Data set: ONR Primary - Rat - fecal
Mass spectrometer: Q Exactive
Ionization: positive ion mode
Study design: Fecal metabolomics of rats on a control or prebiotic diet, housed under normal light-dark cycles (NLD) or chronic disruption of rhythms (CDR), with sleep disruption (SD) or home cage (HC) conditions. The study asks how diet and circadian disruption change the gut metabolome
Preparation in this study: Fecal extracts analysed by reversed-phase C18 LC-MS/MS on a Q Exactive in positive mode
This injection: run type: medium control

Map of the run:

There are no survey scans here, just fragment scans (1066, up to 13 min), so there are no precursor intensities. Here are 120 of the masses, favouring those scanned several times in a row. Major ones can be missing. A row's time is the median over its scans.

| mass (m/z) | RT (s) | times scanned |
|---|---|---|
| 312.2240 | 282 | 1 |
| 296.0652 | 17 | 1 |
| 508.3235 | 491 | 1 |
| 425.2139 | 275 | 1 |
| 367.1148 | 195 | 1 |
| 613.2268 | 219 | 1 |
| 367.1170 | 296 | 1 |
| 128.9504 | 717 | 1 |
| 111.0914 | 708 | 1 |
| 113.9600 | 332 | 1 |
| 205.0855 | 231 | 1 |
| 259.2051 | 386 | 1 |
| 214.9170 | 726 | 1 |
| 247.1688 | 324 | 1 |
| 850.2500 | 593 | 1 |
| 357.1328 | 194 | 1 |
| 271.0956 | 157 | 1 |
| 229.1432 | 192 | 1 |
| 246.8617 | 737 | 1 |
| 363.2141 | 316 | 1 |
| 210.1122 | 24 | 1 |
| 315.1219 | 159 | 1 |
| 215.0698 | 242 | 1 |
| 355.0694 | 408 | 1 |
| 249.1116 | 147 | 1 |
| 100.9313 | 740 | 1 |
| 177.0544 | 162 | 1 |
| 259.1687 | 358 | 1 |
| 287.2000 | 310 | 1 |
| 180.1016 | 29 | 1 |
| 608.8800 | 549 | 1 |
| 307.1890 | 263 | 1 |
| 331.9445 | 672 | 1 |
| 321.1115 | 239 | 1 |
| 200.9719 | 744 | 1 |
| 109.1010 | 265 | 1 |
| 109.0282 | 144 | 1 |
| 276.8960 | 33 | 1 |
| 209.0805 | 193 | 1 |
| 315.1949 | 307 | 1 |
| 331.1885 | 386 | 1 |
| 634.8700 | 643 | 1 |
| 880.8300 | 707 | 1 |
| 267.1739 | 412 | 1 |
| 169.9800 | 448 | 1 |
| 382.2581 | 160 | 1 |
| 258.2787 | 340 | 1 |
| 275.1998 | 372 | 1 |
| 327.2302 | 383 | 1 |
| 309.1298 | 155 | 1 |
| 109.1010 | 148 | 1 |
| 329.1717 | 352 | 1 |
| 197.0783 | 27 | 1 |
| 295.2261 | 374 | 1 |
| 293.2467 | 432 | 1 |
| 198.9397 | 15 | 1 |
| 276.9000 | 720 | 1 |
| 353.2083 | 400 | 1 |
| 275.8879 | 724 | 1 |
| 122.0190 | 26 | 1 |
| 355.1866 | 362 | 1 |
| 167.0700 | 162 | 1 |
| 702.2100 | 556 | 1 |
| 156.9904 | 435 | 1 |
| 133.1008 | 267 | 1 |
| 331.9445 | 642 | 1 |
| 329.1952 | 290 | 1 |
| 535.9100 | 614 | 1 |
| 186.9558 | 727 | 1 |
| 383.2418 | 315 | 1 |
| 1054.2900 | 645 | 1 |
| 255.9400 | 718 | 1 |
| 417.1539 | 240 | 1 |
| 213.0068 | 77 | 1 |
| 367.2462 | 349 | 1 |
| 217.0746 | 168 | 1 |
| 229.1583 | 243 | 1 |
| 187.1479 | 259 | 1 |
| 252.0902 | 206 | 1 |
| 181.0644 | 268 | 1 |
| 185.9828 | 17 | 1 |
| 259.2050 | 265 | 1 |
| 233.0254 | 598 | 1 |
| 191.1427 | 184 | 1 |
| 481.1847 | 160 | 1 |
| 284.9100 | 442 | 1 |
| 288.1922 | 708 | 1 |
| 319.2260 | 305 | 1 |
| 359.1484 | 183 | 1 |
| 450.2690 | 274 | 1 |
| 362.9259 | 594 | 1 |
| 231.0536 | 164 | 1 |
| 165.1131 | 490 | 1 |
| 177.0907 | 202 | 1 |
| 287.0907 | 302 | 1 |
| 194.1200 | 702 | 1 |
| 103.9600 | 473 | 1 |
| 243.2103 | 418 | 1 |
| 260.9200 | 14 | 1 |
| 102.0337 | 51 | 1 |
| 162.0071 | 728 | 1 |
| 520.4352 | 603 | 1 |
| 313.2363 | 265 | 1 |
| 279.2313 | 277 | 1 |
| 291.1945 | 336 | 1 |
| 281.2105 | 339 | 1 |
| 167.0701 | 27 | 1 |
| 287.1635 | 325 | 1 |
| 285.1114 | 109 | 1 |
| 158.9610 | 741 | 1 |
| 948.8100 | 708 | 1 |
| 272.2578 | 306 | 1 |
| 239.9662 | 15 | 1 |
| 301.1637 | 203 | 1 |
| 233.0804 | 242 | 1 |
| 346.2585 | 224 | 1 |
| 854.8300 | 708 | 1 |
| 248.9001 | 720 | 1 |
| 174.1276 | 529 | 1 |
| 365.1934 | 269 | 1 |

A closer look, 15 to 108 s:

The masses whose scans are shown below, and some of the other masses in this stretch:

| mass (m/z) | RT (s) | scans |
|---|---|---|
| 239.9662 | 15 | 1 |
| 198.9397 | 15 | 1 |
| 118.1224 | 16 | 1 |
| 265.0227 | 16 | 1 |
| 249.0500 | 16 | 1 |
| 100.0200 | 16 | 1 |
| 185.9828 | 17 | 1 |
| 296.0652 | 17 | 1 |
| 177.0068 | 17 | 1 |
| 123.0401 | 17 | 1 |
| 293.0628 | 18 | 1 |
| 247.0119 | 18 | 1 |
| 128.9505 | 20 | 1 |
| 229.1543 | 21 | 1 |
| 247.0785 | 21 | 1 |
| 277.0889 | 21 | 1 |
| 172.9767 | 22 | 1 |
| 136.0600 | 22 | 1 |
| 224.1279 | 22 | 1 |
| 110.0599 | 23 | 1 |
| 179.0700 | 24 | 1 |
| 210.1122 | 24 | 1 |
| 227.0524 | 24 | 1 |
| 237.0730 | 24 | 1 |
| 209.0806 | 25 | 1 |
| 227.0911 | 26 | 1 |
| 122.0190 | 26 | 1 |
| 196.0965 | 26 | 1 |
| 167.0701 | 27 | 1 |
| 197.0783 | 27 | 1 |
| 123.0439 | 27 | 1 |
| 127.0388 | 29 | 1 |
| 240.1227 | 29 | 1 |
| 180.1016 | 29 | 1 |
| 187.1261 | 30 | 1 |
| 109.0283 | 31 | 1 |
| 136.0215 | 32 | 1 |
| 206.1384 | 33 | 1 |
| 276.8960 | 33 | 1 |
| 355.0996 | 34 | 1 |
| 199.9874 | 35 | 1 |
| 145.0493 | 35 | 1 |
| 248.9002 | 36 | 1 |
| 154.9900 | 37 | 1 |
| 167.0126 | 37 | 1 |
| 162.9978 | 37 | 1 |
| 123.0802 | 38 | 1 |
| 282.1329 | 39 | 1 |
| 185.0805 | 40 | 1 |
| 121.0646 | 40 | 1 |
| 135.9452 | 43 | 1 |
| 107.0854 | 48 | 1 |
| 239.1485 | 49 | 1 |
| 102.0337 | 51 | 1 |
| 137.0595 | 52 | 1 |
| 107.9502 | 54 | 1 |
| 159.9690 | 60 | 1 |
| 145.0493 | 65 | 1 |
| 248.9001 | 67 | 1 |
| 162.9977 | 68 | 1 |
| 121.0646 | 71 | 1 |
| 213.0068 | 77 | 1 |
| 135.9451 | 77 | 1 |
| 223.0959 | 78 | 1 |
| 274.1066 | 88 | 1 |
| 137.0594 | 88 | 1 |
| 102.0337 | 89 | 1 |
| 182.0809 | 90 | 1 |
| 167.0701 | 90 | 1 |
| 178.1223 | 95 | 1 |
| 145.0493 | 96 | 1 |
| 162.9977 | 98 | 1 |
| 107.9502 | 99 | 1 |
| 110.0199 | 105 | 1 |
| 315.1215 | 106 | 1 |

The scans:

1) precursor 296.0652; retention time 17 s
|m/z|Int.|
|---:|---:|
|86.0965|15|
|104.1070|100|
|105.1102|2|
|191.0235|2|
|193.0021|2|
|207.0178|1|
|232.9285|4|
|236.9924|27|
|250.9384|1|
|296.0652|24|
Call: [M+K]+ of C8H20NO6P: Glycero-3-phosphocholine, C[N+](C)(C)CCOP(=O)([O-])OCC(O)CO.
Assigned peaks: 296.0652 precursor | 236.9924 C5H11KO6P+ (piece *CCOP(=O)([O-])OCC(O)CO) | 104.1070 C5H14NO+ choline | 86.0965 C5H12N+
Ranked candidates for C8H20NO6P [M+K]+: Glycero-3-phosphocholine, C[N+](C)(C)CCOP(=O)([O-])OCC(O)CO (0.95) | not listed (0.05)

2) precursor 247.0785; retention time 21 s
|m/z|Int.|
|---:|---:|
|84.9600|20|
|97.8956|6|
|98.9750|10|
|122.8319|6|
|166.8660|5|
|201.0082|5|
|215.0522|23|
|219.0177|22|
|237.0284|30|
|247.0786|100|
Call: Mass differences fit CH4O to 215.0522.

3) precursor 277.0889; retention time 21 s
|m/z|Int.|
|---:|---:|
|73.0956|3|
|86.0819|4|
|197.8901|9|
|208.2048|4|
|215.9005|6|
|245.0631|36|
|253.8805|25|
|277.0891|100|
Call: Best ion formula, uncertain: C9H18NaO8+. Another ion of the same compound would help confirm this.

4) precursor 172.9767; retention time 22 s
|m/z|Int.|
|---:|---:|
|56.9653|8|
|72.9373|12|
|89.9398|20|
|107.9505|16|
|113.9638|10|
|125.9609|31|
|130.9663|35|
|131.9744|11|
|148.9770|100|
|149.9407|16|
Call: Reads as inorganic or metal-containing ion.

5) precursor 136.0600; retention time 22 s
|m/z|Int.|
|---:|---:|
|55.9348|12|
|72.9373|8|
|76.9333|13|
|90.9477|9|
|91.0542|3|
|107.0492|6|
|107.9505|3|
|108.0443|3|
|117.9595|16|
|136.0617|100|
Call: Unknown.

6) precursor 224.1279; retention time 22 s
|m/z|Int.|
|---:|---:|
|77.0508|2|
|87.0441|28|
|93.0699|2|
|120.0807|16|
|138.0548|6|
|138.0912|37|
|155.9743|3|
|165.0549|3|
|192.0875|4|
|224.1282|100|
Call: Best ion formula, uncertain: C12H18NO3+.
Assigned peaks: 224.1282 precursor | 165.0549 C9H9O3+ (C3H9N lost) | 138.0912 C8H12NO+ (C4H6O2 lost) | 138.0548 C7H8NO2+ (C5H10O lost) | 120.0807 C8H10N+ | 93.0699 C7H9+ | 87.0441 C4H7O2+

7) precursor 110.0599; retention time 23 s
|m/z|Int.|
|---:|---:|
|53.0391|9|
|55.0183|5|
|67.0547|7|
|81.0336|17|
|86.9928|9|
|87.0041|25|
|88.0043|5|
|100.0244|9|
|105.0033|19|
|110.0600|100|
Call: Best ion formula, uncertain: C6H8NO+. A better scan would help confirm this.

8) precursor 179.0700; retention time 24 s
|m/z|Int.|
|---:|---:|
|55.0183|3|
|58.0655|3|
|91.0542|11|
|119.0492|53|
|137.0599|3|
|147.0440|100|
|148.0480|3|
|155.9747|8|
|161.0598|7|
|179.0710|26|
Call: Likely Methyl 4-hydroxycinnamate, COC(=O)C=Cc1ccc(O)cc1 or a close isomer (C10H10O3, [M+H]+).
Assigned peaks: 179.0710 precursor | 161.0598 C10H9O2+ (H2O lost) | 147.0440 C9H7O2+ (CH4O lost) | 119.0492 C8H7O+ (C2H4O2 lost) | 91.0542 C7H7+ (C3H4O3 lost)
Ranked candidates for C10H10O3 [M+H]+: Methyl 4-hydroxycinnamate, COC(=O)C=Cc1ccc(O)cc1 (0.32) | methyl (2E)-3-(3-hydroxyphenyl)acrylate, COC(=O)C=Cc1cccc(O)c1 (0.04) | not listed (0.64)

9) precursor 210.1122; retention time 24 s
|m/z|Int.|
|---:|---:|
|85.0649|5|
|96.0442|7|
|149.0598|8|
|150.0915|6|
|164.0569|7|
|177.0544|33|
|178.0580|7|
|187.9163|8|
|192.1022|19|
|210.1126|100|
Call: Best ion formula, uncertain: C11H16NO3+.

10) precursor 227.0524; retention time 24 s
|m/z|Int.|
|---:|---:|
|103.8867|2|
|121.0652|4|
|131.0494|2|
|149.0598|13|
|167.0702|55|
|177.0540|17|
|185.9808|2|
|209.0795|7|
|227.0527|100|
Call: Best ion formula, uncertain: C8H12NaO6+. Another ion of the same compound would help confirm this.

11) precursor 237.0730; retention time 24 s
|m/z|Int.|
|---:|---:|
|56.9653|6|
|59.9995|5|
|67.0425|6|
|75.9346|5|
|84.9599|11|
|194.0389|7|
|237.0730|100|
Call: Best ion formula, uncertain: C10H14NaO5+. Another ion of the same compound would help confirm this.

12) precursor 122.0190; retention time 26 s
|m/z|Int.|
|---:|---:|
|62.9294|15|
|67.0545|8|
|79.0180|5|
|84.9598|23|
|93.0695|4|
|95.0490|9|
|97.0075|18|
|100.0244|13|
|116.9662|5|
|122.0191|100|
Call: Not annotated.

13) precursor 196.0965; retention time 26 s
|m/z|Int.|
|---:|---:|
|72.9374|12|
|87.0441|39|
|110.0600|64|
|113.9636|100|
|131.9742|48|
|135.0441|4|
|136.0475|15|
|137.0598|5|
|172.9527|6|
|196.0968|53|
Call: Elutes with scan 8, and the two masses fit one molecule, C10H10O3, as [M+H]+ there and [M+NH4]+ here. That would make the ion C10H14NO3+.

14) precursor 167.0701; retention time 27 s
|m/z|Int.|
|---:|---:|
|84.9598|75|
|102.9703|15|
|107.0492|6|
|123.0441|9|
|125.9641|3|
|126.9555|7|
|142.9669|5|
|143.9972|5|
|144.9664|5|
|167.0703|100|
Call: Ion formula C9H11O3+; adduct and structure open. May be an in-source fragment.

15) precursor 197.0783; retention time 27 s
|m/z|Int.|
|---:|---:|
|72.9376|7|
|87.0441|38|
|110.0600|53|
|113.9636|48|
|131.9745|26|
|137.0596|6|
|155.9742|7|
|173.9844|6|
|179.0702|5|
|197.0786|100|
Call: Ion formula C8H14NaO4+; adduct and structure open. Another ion of the same compound would help confirm this.

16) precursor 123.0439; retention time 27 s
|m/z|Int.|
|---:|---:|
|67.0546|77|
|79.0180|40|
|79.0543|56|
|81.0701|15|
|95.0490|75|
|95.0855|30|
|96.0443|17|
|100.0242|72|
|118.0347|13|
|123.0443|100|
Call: Ion C7H7O2+, likely [M+H]+ of C7H6O2; structure open.
Assigned peaks: 123.0443 precursor | 95.0490 C6H7O+ (CO lost) | 79.0543 C6H7+ (CO2 lost) | 79.0180 C5H3O+ (C2H4O lost) | 67.0546 C5H7+ (C2O2 lost)

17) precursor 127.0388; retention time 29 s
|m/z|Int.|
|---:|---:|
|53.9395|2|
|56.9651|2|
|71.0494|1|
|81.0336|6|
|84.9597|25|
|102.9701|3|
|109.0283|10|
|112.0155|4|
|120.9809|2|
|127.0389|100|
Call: Ion formula C6H7O3+; adduct and structure open.

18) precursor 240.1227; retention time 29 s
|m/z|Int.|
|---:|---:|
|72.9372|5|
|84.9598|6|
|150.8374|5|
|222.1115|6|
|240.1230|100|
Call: Ion formula C12H18NO4+; adduct and structure open. A better scan would help confirm this.

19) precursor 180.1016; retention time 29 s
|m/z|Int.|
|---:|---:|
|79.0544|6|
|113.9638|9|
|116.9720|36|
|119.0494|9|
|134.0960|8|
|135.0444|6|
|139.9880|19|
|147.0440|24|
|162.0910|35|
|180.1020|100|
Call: Ion C10H14NO2+, likely [M+H]+ of C10H13NO2; structure open.

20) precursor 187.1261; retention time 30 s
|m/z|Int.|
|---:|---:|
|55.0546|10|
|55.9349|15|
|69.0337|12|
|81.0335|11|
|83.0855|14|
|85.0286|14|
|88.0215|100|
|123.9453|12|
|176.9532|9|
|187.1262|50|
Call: Ion C9H19N2S+, likely [M+H]+ of C9H18N2S; structure open. A better scan would help confirm this.
Assigned peaks: 187.1262 precursor | 88.0215 C3H6NS+ (C6H13N lost) | 83.0855 C6H11+ | 55.0546 C4H7+

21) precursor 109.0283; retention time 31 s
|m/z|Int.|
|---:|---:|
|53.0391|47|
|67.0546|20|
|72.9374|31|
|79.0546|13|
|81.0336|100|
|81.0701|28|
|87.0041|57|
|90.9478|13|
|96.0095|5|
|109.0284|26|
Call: Ion formula C6H5O2+; adduct and structure open.

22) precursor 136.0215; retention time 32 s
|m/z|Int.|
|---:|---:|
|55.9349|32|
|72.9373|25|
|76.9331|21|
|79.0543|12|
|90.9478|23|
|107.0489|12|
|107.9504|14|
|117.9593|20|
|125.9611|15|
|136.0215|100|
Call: Reads as inorganic or metal-containing ion.

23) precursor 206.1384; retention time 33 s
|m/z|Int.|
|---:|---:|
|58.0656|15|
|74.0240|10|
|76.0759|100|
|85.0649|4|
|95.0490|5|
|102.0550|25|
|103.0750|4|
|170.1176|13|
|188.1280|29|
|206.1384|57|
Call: C9H19NO4, seen as [M+H]+. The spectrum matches Dexpanthenol, CC(C)(CO)C(O)C(=O)NCCCO (MSI level 2). Stereochemistry is not determined.
Assigned peaks: 206.1384 precursor | 188.1280 C9H18NO3+ (H2O lost) | 170.1176 C9H16NO2+ (2 H2O lost) | 103.0750 C5H11O2+ (piece *C(O)C(C)(C)CO) | 102.0550 C4H8NO2+ (piece *C(=O)NCCCO) | 95.0490 C6H7O+ | 85.0649 C5H9O+ | 76.0759 C3H10NO+ | 74.0240 C2H4NO2+ | 58.0656 C3H8N+

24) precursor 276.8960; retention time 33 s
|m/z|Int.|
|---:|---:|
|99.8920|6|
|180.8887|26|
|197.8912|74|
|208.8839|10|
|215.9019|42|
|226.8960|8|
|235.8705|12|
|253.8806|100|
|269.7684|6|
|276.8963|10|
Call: Reads as inorganic or metal-containing ion.

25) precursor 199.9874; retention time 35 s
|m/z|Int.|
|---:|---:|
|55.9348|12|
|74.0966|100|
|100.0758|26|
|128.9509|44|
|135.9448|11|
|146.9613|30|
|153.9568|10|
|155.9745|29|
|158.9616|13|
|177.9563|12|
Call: Reads as inorganic or metal-containing ion.

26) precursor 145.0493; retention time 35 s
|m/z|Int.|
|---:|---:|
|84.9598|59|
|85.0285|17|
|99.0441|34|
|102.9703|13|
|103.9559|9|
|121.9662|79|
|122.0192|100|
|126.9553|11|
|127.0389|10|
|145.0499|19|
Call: Ion formula C6H9O4+; adduct and structure open. Much of the strong signal is not assigned to this ion.

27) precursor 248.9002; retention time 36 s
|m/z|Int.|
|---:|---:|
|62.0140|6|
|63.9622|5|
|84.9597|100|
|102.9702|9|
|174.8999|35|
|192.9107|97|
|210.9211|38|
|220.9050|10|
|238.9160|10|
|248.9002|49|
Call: Reads as inorganic or metal-containing ion.

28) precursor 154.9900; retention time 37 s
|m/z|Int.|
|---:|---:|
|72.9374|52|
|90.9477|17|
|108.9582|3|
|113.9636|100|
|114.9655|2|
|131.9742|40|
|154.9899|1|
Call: Reads as inorganic or metal-containing ion.

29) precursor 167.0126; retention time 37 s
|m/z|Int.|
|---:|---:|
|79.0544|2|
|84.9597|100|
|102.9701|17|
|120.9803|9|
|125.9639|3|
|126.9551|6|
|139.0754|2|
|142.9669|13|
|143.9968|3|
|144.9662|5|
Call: Reads as inorganic or metal-containing ion.

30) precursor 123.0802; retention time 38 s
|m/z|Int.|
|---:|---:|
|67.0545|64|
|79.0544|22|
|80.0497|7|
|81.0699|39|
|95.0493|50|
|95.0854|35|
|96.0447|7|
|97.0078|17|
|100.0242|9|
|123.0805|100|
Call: Ion formula C8H11O+; adduct and structure open.
Assigned peaks: 123.0805 precursor | 95.0854 C7H11+ (CO lost) | 95.0493 C6H7O+ (C2H4 lost) | 81.0699 C6H9+ (C2H2O lost) | 79.0544 C6H7+ (C2H4O lost) | 67.0545 C5H7+ (C3H4O lost)

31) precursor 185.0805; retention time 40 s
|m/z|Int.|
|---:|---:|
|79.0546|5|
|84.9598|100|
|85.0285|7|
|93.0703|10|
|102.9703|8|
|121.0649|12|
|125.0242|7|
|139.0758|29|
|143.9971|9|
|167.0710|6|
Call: Ion formula C9H13O4+; adduct and structure open. Much of the strong signal is not assigned to this ion.

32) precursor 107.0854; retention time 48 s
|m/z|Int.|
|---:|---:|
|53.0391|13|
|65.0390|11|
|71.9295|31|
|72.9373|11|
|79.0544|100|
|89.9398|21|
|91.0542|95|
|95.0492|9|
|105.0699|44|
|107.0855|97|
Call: Ion formula C8H11+; adduct and structure open.
Assigned peaks: 107.0855 precursor | 91.0542 C7H7+ (CH4 lost) | 79.0544 C6H7+ (C2H4 lost) | 65.0390 C5H5+ (C3H6 lost) | 53.0391 C4H5+ (C4H6 lost)
Ranked candidates for C8H12O [M+H-H2O]+: 2,5-dimethylcyclohexa-2,4-dien-1-ol, CC1=CC=C(C)C(O)C1 (0.07) | 1,5-dimethylcyclohexa-2,4-dien-1-ol, CC1=CC=CC(C)(O)C1 (0.06) | 1,4-dimethylcyclohexa-2,4-dien-1-ol, CC1=CCC(C)(O)C=C1 (0.05) | not listed (0.82)

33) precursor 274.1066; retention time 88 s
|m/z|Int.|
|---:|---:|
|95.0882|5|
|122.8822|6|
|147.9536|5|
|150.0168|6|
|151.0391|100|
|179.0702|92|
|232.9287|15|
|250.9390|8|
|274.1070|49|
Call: Ranked ion formulas (unconfirmed): C15H16NO4+, score 0.88. Top candidate: [M+H]+ of C15H15NO4. Assuming C15H16NO4+: fragment formulas: 179.0702 C10H11O3+, 151.0391 C8H7O3+.

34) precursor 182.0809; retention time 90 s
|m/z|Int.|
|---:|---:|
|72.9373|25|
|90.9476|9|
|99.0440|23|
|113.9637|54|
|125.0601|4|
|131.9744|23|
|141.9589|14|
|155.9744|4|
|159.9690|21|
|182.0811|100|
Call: Best ion formula, uncertain: C9H12NO3+. Another ion of the same compound would help confirm this. Much of the strong signal is not assigned to this ion.

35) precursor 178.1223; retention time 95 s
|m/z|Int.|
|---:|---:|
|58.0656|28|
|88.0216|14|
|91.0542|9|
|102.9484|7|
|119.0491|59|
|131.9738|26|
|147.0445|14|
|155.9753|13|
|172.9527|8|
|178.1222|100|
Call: Ion formula C11H16NO+; adduct and structure open.
Assigned peaks: 178.1222 precursor | 119.0491 C8H7O+ (C3H9N lost) | 91.0542 C7H7+ (C4H9NO lost) | 58.0656 C3H8N+

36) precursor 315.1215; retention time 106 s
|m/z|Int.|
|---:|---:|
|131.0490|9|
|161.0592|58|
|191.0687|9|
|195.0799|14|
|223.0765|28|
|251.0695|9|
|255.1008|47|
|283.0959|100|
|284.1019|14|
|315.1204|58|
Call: Ranked ion formulas (unconfirmed): C18H19O5+, score 0.81. Top candidate: [M+H]+ of C18H18O5. Assuming C18H19O5+: assigned ions: 283.0959 C17H15O4+, 255.1008 C16H15O3+, 251.0695 C16H11O3+, 195.0799 C14H11O+, 161.0592 C10H9O2+, 131.0490 C9H7O+. Mass differences fit CH4O to 283.0959, C2H4O2 to 255.1008.

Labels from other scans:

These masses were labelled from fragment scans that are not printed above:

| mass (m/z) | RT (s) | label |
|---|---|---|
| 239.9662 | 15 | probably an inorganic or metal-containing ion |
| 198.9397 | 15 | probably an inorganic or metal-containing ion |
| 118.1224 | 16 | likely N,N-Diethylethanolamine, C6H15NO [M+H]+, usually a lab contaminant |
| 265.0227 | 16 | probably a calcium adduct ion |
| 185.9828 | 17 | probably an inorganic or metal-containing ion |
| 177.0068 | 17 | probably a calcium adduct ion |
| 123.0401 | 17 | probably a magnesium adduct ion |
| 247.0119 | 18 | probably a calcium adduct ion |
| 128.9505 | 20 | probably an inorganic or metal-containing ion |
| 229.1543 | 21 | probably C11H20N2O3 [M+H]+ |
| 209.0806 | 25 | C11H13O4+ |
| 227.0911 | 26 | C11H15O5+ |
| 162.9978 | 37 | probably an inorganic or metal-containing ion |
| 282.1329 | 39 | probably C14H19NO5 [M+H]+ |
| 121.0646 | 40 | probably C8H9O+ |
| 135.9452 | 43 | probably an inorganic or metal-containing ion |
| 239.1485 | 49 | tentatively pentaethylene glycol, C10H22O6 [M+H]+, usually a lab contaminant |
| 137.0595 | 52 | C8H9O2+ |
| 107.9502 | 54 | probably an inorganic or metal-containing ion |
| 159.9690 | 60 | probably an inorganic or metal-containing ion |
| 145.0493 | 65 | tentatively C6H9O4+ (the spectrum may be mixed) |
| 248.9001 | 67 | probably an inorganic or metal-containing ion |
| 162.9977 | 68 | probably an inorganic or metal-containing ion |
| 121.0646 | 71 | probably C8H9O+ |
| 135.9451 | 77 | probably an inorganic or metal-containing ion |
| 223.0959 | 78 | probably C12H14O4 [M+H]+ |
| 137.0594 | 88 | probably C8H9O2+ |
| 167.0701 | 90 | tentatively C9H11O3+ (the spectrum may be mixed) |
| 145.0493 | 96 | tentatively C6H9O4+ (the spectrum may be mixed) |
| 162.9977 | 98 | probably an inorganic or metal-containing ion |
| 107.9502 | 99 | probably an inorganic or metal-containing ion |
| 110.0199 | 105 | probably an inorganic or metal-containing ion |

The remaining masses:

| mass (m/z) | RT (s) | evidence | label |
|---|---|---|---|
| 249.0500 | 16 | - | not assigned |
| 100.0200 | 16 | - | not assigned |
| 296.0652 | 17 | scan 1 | Glycero-3-phosphocholine, C8H20NO6P [M+K]+ |
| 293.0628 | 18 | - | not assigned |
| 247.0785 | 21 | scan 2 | not assigned |
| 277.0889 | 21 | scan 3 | tentatively C9H18NaO8+ |
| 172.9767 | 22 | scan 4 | probably an inorganic or metal-containing ion |
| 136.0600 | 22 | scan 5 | not assigned |
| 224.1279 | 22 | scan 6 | tentatively C12H18NO3+ |
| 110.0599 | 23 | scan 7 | tentatively C6H8NO+ |
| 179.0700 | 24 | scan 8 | likely Methyl 4-hydroxycinnamate or an isomer, C10H10O3 [M+H]+ |
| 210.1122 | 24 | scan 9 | tentatively C11H16NO3+ |
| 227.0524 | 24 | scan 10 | tentatively C8H12NaO6+ |
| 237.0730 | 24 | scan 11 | tentatively C10H14NaO5+ |
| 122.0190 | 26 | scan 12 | not assigned |
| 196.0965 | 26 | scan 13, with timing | probably [M+NH4]+ of the molecule that gives 179.0700 (likely Methyl 4-hydroxycinnamate or an isomer) |
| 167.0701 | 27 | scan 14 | probably C9H11O3+ |
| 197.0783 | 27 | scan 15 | probably C8H14NaO4+ |
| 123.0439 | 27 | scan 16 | probably C7H6O2 [M+H]+ |
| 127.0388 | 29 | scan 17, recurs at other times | probably C6H7O3+ (perhaps background, or a peak's tail) |
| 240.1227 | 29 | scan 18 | probably C12H18NO4+ |
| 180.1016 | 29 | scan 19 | probably C10H13NO2 [M+H]+ |
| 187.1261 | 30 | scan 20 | probably C9H18N2S [M+H]+ |
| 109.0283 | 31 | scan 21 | probably C6H5O2+ |
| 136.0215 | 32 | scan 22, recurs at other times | probably an inorganic or metal-containing ion (perhaps background, or a peak's tail) |
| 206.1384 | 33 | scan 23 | putatively Dexpanthenol, C9H19NO4 [M+H]+ |
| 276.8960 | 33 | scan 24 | probably an inorganic or metal-containing ion |
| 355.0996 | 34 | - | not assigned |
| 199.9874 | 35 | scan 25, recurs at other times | probably an inorganic or metal-containing ion (perhaps background, or a peak's tail) |
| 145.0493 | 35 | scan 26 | probably C6H9O4+ (the spectrum may be mixed) |
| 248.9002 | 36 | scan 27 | probably an inorganic or metal-containing ion |
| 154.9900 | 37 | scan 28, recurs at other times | probably an inorganic or metal-containing ion (perhaps background, or a peak's tail) |
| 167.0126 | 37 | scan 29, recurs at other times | probably an inorganic or metal-containing ion (perhaps background, or a peak's tail) |
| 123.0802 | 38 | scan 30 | C8H11O+ |
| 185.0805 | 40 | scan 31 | probably C9H13O4+ (the spectrum may be mixed) |
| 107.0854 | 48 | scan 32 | C8H11+ |
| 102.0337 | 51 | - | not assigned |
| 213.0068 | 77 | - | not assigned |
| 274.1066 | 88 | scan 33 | not assigned |
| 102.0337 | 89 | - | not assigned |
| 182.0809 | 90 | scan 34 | tentatively C9H12NO3+ (the spectrum may be mixed) |
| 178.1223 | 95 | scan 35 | C11H16NO+ |
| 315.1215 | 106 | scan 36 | not assigned |

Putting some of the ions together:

- At 24 s, 2 masses probably come from one molecule, likely Methyl 4-hydroxycinnamate or an isomer (C10H10O3): 179.0700 [M+H]+ and 196.0965 [M+NH4]+.